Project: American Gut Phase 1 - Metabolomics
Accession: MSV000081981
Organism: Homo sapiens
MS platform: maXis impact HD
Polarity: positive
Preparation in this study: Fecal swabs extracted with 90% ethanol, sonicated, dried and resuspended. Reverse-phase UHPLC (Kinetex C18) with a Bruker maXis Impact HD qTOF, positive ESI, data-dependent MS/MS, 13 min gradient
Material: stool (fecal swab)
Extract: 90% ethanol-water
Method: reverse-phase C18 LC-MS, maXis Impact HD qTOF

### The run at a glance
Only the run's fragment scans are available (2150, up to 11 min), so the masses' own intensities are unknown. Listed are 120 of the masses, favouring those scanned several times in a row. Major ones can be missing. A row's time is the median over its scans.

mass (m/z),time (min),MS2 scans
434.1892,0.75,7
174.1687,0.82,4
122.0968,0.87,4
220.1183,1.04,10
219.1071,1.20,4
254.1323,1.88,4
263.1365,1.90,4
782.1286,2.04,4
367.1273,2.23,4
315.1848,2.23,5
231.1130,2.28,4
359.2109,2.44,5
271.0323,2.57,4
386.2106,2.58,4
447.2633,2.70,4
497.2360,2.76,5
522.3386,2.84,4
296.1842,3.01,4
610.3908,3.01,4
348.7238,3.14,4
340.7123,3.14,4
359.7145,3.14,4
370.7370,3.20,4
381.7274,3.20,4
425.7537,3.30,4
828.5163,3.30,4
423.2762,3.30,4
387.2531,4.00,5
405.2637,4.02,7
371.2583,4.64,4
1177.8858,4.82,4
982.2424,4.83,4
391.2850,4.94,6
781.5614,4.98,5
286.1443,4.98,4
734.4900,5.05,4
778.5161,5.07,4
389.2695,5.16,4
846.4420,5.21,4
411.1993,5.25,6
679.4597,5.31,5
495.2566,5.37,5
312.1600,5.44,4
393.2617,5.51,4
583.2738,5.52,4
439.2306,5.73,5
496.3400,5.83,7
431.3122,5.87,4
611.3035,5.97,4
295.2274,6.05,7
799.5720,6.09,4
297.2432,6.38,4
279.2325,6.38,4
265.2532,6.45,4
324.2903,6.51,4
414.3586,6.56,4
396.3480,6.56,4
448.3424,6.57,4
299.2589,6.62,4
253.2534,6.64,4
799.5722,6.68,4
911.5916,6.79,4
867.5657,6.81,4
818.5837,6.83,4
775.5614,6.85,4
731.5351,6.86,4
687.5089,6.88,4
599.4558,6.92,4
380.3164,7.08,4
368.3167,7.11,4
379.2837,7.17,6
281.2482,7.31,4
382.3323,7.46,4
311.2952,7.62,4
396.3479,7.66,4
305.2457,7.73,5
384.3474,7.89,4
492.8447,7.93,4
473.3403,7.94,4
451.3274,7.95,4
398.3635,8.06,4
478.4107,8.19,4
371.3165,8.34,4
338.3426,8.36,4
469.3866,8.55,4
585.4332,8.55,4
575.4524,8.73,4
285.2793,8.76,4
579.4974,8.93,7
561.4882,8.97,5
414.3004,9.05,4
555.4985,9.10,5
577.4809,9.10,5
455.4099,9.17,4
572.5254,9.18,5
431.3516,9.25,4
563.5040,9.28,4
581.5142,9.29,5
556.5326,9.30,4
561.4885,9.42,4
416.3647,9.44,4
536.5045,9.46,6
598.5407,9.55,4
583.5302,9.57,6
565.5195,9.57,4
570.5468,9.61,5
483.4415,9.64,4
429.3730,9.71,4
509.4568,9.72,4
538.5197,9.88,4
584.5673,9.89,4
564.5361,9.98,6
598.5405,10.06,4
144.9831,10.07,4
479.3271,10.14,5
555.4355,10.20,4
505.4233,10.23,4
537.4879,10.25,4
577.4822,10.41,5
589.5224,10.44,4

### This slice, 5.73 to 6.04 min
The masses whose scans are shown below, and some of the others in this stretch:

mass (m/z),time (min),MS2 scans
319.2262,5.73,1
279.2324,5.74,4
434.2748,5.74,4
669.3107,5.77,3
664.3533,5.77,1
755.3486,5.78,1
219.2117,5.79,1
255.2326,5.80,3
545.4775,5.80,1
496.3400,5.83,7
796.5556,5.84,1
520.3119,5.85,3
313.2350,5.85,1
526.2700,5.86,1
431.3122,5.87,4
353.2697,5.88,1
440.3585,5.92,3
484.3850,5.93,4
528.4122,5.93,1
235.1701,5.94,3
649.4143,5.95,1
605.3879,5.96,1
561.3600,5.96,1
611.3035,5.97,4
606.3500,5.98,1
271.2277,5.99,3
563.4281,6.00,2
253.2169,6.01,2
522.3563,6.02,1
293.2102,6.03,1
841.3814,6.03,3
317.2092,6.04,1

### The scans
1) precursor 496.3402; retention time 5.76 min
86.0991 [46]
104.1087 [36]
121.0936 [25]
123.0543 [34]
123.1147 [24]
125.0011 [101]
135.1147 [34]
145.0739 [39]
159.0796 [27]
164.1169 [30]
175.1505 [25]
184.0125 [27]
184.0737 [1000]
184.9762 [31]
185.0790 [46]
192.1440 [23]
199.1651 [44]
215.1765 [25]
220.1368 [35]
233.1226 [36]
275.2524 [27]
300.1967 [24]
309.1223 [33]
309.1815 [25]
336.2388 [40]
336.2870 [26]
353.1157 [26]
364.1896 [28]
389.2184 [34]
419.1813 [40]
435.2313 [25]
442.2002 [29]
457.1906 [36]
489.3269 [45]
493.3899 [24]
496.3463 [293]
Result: Lipid: LPC 16:0 (C24H50NO7P, [M+H]+).
Peaks: 125.0011 = C2H6O4P+; 184.0737 = C5H15NO4P+; 496.3463 = precursor

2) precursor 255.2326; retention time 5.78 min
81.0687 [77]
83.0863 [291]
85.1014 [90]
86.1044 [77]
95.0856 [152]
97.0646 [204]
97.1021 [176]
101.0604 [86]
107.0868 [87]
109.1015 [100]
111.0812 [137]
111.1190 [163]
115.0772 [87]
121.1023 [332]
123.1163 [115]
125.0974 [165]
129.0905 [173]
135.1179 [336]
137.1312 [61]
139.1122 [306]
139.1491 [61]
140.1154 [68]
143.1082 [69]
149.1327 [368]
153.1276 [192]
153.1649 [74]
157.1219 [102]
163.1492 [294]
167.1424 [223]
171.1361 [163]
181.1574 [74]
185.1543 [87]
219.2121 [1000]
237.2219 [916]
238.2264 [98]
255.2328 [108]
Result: The ion is C16H31O2+. (p = 1.00).
Peaks: 83.0863 = C6H11+; 85.1014 = C6H13+; 95.0856 = C7H11+; 97.0646 = C6H9O+; 97.1021 = C7H13+; 101.0604 = C5H9O2+; 107.0868 = C8H11+; 109.1015 = C8H13+; 111.0812 = C7H11O+; 121.1023 = C9H13+; 123.1163 = C9H15+; 125.0974 = C8H13O+; 129.0905 = C7H13O2+; 135.1179 = C10H15+; 139.1122 = C9H15O+; 139.1491 = C10H19+; 153.1276 = C10H17O+; 153.1649 = C11H21+; 157.1219 = C9H17O2+ loss of C7H14; 185.1543 = C11H21O2+ loss of C5H10; 219.2121 = C16H27+ loss of 2 H2O; 237.2219 = C16H29O+ loss of H2O; 255.2328 = precursor

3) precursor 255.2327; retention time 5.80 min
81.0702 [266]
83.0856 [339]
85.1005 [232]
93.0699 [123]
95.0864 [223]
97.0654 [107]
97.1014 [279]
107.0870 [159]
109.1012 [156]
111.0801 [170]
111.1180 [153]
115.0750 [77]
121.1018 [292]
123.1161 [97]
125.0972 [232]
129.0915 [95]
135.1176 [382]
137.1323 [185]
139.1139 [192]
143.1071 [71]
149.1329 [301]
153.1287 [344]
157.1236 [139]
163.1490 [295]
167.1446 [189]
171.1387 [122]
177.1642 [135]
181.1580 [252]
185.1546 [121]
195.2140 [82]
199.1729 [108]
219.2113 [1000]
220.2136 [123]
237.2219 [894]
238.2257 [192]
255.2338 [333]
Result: The ion is C16H31O2+. (p = 1.00).
Peaks: 81.0702 = C6H9+; 83.0856 = C6H11+; 85.1005 = C6H13+; 93.0699 = C7H9+; 95.0864 = C7H11+; 97.0654 = C6H9O+; 97.1014 = C7H13+; 109.1012 = C8H13+; 111.0801 = C7H11O+; 111.1180 = C8H15+; 115.0750 = C6H11O2+; 121.1018 = C9H13+; 125.0972 = C8H13O+; 129.0915 = C7H13O2+; 135.1176 = C10H15+; 137.1323 = C10H17+; 143.1071 = C8H15O2+; 153.1287 = C10H17O+; 157.1236 = C9H17O2+ loss of C7H14; 171.1387 = C10H19O2+ loss of C6H12; 177.1642 = C13H21+; 185.1546 = C11H21O2+ loss of C5H10; 219.2113 = C16H27+ loss of 2 H2O; 237.2219 = C16H29O+ loss of H2O; 255.2338 = precursor

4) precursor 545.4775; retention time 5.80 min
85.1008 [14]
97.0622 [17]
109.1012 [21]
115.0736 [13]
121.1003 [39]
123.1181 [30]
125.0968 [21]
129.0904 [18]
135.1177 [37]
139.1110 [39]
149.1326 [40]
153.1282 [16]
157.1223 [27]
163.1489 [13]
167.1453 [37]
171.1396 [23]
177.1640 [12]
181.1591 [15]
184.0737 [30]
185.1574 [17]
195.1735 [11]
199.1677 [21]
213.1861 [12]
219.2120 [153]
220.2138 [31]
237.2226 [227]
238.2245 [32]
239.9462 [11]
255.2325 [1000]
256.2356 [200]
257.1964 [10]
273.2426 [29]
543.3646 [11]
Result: The ion is C32H65O6+. (p = 0.99). Likely class: Fatty Acyls.
Peaks: 219.2120 = C16H27+; 237.2226 = C16H29O+; 255.2325 = C16H31O2+

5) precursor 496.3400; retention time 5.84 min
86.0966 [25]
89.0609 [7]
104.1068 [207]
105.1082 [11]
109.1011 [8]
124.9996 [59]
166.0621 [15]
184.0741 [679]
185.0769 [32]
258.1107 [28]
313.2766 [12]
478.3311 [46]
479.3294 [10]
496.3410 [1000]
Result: [M+H]+ of LPC 16:0, C24H50NO7P (rule-based lipid annotation).
Peaks: 104.1068 = C5H14NO+; 124.9996 = C2H6O4P+; 184.0741 = C5H15NO4P+; 258.1107 = C8H21NO6P+; 478.3311 = C24H49NO6P+ loss of H2O; 496.3410 = precursor

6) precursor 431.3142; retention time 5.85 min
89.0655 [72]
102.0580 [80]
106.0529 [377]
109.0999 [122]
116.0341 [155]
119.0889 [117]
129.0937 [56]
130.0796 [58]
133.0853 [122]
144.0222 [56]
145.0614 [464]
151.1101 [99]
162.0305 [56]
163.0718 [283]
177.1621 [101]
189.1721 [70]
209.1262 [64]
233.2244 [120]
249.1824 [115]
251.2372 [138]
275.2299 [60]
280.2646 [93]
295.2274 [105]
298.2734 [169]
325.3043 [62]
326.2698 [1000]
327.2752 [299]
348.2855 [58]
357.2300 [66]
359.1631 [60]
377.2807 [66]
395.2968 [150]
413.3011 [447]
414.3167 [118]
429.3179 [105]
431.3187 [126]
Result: C22H43N2O6+; most likely C22H42N2O6 as [M+H]+. No structure assigned. (p = 0.92). Likely class: Carboxylic acids and derivatives.
Candidates for C22H42N2O6 [M+H]+, with the chance of each: N-3-hydroxy-13-methyl-hexadecanoyl glycyl-serine, CC(C)CCCCCCCCCCCC(O)CC(=O)NCC(=O)NC(CO)C(=O)O 0.46; CCCCCCCCCCCCCCC(O)CC(=O)NCC(=O)NC(CO)C(=O)O (in silico) 0.04; none of these 0.50
Peaks: 106.0529 = C6H6N2+•; 116.0341 = C4H6NO3+; 145.0614 = C5H9N2O3+; 163.0718 = C5H11N2O4+; 249.1824 = C11H25N2O4+; 251.2372 = C17H31O+; 280.2646 = C18H34NO+; 295.2274 = C18H31O3+; 326.2698 = C19H36NO3+; 377.2807 = C22H37N2O3+ loss of 3 H2O; 413.3011 = C22H41N2O5+ loss of H2O

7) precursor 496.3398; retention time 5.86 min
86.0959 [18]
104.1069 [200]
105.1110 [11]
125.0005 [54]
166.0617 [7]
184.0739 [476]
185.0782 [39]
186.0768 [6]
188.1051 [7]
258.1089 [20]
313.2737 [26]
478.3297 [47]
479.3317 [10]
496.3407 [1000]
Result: Level 3: LPC 16:0 | C24H50NO7P | [M+H]+.
Peaks: 104.1069 = C5H14NO+; 125.0005 = C2H6O4P+; 184.0739 = C5H15NO4P+; 313.2737 = C19H37O3+; 478.3297 = C24H49NO6P+ loss of H2O; 496.3407 = precursor

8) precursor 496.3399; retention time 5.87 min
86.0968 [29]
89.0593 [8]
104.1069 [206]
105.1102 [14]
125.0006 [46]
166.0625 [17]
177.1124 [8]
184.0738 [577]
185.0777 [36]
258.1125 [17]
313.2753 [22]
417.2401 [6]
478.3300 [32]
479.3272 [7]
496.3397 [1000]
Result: Level 3: LPC 16:0 | C24H50NO7P | [M+H]+.
Peaks: 86.0968 = C5H12N+; 104.1069 = C5H14NO+; 125.0006 = C2H6O4P+; 184.0738 = C5H15NO4P+; 478.3300 = C24H49NO6P+ loss of H2O; 496.3397 = precursor

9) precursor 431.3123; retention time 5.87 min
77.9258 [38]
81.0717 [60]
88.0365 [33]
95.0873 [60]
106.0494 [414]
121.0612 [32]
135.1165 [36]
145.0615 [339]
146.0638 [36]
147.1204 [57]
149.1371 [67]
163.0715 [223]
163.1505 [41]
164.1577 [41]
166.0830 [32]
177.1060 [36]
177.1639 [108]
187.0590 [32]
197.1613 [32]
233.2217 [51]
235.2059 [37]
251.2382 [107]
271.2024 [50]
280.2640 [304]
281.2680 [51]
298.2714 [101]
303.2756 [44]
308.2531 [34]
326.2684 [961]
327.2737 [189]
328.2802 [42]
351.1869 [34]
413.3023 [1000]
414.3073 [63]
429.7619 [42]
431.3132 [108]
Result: C22H43N2O6+; most likely C22H42N2O6 as [M+H]+. No structure assigned. (p = 0.96). Likely class: Carboxylic acids and derivatives.
Candidates for C22H42N2O6 [M+H]+, with the chance of each: N-3-hydroxy-13-methyl-hexadecanoyl glycyl-serine, CC(C)CCCCCCCCCCCC(O)CC(=O)NCC(=O)NC(CO)C(=O)O 0.46; CCCCCCCCCCCCCCC(O)CC(=O)NCC(=O)NC(CO)C(=O)O (in silico) 0.04; none of these 0.50
Peaks: 106.0494 = C3H8NO3+; 145.0615 = C5H9N2O3+; 163.0715 = C5H11N2O4+; 177.1639 = C13H21+; 251.2382 = C17H31O+; 271.2024 = C14H27N2O3+; 280.2640 = C18H34NO+; 326.2684 = C19H36NO3+; 413.3023 = C22H41N2O5+ loss of H2O; 431.3132 = precursor

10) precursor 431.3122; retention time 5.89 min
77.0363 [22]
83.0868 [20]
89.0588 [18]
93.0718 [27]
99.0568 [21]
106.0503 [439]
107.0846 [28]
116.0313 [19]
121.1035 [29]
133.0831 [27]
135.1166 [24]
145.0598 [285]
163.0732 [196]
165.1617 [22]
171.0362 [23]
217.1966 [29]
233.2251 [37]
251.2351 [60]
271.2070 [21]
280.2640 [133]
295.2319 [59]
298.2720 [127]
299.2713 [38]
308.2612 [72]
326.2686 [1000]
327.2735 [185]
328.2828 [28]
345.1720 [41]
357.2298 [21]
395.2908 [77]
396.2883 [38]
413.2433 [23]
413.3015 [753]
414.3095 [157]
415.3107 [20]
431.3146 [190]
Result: C22H43N2O6+; most likely C22H42N2O6 as [M+H]+. No structure assigned. (p = 0.98). Likely class: Carboxylic acids and derivatives.
Candidates for C22H42N2O6 [M+H]+, with the chance of each: N-3-hydroxy-13-methyl-hexadecanoyl glycyl-serine, CC(C)CCCCCCCCCCCC(O)CC(=O)NCC(=O)NC(CO)C(=O)O 0.46; CCCCCCCCCCCCCCC(O)CC(=O)NCC(=O)NC(CO)C(=O)O (in silico) 0.04; none of these 0.50
Peaks: 106.0503 = C3H8NO3+; 280.2640 = C18H34NO+; 326.2686 = C19H36NO3+; 395.2908 = C22H39N2O4+ loss of 2 H2O; 413.3015 = C22H41N2O5+ loss of H2O; 431.3146 = precursor

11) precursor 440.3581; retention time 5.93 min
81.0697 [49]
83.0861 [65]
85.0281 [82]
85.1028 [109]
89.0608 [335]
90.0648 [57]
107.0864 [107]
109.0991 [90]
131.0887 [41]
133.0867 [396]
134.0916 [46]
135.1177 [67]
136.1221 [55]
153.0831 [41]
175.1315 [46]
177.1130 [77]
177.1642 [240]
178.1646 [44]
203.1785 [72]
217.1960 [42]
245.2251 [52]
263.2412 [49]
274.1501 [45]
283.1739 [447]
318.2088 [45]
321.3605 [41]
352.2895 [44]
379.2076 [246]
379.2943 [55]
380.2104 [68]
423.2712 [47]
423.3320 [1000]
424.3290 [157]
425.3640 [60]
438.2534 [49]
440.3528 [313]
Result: C22H50NO7+; most likely C22H46O7 as [M+NH4]+. No structure assigned. (p = 0.94). Likely class: Organooxygen compounds.
Candidates for C22H46O7 [M+NH4]+, with the chance of each: CCCCCCCCCCOCCOCCOCCOCCOCCOCCO 0.48; CC(C)CCCCCCCOCCOCCOCCOCCOCCOCCO 0.05; CCCCCC(CCC)COCCOCCOCCOCCOCCOCCO 0.05; none of these 0.42
Peaks: 81.0697 = C6H9+; 83.0861 = C6H11+; 85.0281 = C4H5O2+; 89.0608 = C4H9O2+; 107.0864 = C8H11+; 135.1177 = C10H15+; 177.1642 = C13H21+; 217.1960 = C16H25+; 423.3320 = C22H47O7+ loss of NH3; 424.3290 = C21H46NO7+ loss of CH4

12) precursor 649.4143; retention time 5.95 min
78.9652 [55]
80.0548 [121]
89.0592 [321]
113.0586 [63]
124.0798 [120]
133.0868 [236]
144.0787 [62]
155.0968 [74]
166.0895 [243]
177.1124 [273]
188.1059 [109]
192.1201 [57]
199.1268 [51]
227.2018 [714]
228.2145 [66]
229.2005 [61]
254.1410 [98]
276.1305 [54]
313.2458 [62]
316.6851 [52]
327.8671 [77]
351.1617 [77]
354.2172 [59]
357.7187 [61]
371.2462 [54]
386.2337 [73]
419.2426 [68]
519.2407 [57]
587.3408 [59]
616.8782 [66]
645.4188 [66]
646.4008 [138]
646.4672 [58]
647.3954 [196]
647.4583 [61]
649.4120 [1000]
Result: C31H62NaO12+; most likely C31H62O12 as [M+Na]+. No structure assigned. This ion alone may not settle the call. (p = 0.91).
Peaks: 89.0592 = C4H9O2+; 113.0586 = C4H10NaO2+; 227.2018 = C14H27O2+; 649.4120 = precursor

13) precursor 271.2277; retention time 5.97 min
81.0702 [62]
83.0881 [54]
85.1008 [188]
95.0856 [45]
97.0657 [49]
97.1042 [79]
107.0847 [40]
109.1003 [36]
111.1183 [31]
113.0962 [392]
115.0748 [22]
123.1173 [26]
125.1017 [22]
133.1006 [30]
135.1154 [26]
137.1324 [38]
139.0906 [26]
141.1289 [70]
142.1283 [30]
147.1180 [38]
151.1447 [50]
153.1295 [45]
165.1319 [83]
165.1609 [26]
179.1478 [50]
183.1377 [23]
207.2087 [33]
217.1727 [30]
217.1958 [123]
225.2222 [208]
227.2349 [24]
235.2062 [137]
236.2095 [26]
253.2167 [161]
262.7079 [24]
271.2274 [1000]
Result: The ion is C16H31O3+. (p = 1.00).
Peaks: 81.0702 = C6H9+; 85.1008 = C6H13+; 95.0856 = C7H11+; 97.0657 = C6H9O+; 113.0962 = C7H13O+; 115.0748 = C6H11O2+; 123.1173 = C9H15+; 137.1324 = C10H17+; 147.1180 = C11H15+; 183.1377 = C11H19O2+ loss of C5H12O; 217.1958 = C16H25+ loss of 3 H2O; 225.2222 = C15H29O+ loss of CH2O2; 235.2062 = C16H27O+ loss of 2 H2O; 253.2167 = C16H29O2+ loss of H2O; 271.2274 = precursor

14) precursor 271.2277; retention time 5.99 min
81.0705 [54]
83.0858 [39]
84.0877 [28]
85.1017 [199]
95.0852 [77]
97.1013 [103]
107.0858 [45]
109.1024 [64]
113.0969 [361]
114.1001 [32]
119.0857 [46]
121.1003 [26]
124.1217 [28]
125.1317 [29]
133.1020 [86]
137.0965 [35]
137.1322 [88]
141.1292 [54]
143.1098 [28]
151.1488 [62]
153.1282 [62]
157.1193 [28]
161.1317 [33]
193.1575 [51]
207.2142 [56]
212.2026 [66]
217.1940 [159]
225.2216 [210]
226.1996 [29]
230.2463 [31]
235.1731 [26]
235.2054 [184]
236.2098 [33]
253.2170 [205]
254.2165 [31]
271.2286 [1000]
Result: The ion is C16H31O3+. (p = 1.00).
Peaks: 81.0705 = C6H9+; 83.0858 = C6H11+; 85.1017 = C6H13+; 95.0852 = C7H11+; 97.1013 = C7H13+; 107.0858 = C8H11+; 109.1024 = C8H13+; 113.0969 = C7H13O+; 119.0857 = C9H11+; 137.0965 = C9H13O+; 137.1322 = C10H17+; 151.1488 = C11H19+; 153.1282 = C10H17O+; 225.2216 = C15H29O+ loss of CH2O2; 235.2054 = C16H27O+ loss of 2 H2O; 253.2170 = C16H29O2+ loss of H2O; 271.2286 = precursor

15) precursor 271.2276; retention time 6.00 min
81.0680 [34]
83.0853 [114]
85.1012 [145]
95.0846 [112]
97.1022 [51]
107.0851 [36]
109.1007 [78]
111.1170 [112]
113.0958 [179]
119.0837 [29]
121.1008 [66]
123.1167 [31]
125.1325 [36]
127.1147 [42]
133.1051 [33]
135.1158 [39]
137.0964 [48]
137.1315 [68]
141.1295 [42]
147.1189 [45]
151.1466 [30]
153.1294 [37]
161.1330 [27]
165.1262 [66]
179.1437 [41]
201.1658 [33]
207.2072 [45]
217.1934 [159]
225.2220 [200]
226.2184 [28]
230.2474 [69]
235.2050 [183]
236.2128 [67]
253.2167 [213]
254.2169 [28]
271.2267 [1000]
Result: C16H31O3+; most likely C16H30O3 as [M+H]+. No structure assigned. (p = 0.94).
Candidates for C16H30O3 [M+H]+, with the chance of each: 10-keto palmitic acid, CCCCCCC(=O)CCCCCCCCC(=O)O 0.27; none of these 0.73
Peaks: 83.0853 = C6H11+; 85.1012 = C6H13+; 97.1022 = C7H13+; 107.0851 = C8H11+; 109.1007 = C8H13+; 111.1170 = C8H15+; 113.0958 = C7H13O+; 121.1008 = C9H13+; 123.1167 = C9H15+; 125.1325 = C9H17+; 137.0964 = C9H13O+; 225.2220 = C15H29O+ loss of CH2O2; 253.2167 = C16H29O2+ loss of H2O; 271.2267 = precursor

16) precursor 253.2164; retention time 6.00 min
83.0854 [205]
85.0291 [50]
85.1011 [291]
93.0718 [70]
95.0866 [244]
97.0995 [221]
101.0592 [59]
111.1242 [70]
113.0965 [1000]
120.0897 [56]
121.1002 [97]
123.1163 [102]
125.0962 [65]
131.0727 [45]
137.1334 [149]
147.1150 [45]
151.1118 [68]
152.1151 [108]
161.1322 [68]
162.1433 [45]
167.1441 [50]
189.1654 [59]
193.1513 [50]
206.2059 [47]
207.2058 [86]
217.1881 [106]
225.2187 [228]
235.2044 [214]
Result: Comes out with scan 15, and together they fit one molecule, C16H30O3, as [M+H]+ there and [M+H-H2O]+ here. That would make the ion C16H29O2+.
Peaks: 83.0854 = C6H11+; 85.0291 = C4H5O2+; 85.1011 = C6H13+; 95.0866 = C7H11+; 101.0592 = C5H9O2+; 113.0965 = C7H13O+; 123.1163 = C9H15+; 125.0962 = C8H13O+; 137.1334 = C10H17+; 151.1118 = C10H15O+; 167.1441 = C11H19O+ loss of C5H10O

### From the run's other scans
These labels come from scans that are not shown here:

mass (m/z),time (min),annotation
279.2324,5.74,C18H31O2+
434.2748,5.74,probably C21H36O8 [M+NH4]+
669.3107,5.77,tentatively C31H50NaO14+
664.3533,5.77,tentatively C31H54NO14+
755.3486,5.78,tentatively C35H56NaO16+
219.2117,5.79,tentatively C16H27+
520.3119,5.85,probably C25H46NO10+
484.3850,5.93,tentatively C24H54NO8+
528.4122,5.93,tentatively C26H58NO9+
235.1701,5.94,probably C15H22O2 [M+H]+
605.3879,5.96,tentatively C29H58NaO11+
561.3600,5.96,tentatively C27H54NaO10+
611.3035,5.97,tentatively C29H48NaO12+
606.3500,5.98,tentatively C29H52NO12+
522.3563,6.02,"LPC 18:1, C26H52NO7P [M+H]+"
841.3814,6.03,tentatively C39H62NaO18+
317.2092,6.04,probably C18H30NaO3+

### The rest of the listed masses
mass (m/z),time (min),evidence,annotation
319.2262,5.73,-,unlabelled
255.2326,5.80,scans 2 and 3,C16H31O2+
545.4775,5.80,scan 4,C32H65O6+
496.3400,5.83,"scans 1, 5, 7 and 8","LPC 16:0, C24H50NO7P [M+H]+"
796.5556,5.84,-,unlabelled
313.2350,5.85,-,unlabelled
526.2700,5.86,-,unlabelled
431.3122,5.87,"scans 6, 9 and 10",probably C22H42N2O6 [M+H]+
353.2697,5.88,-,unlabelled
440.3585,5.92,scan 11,probably C22H46O7 [M+NH4]+
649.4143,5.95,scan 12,probably C31H62O12 [M+Na]+
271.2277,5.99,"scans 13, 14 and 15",probably C16H30O3 [M+H]+
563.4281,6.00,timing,probably [2M+Na]+ of the molecule that gives 271.2277 (C16H30O3)
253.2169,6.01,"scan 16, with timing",probably [M+H-H2O]+ of the molecule that gives 271.2277 (C16H30O3)
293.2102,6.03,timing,probably [M+Na]+ of the molecule that gives 271.2277 (C16H30O3)

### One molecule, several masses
- At 5.99 min, 4 masses probably come from one molecule, C16H30O3: 271.2277 [M+H]+, 293.2102 [M+Na]+, 253.2169 [M+H-H2O]+ and 563.4281 [2M+Na]+.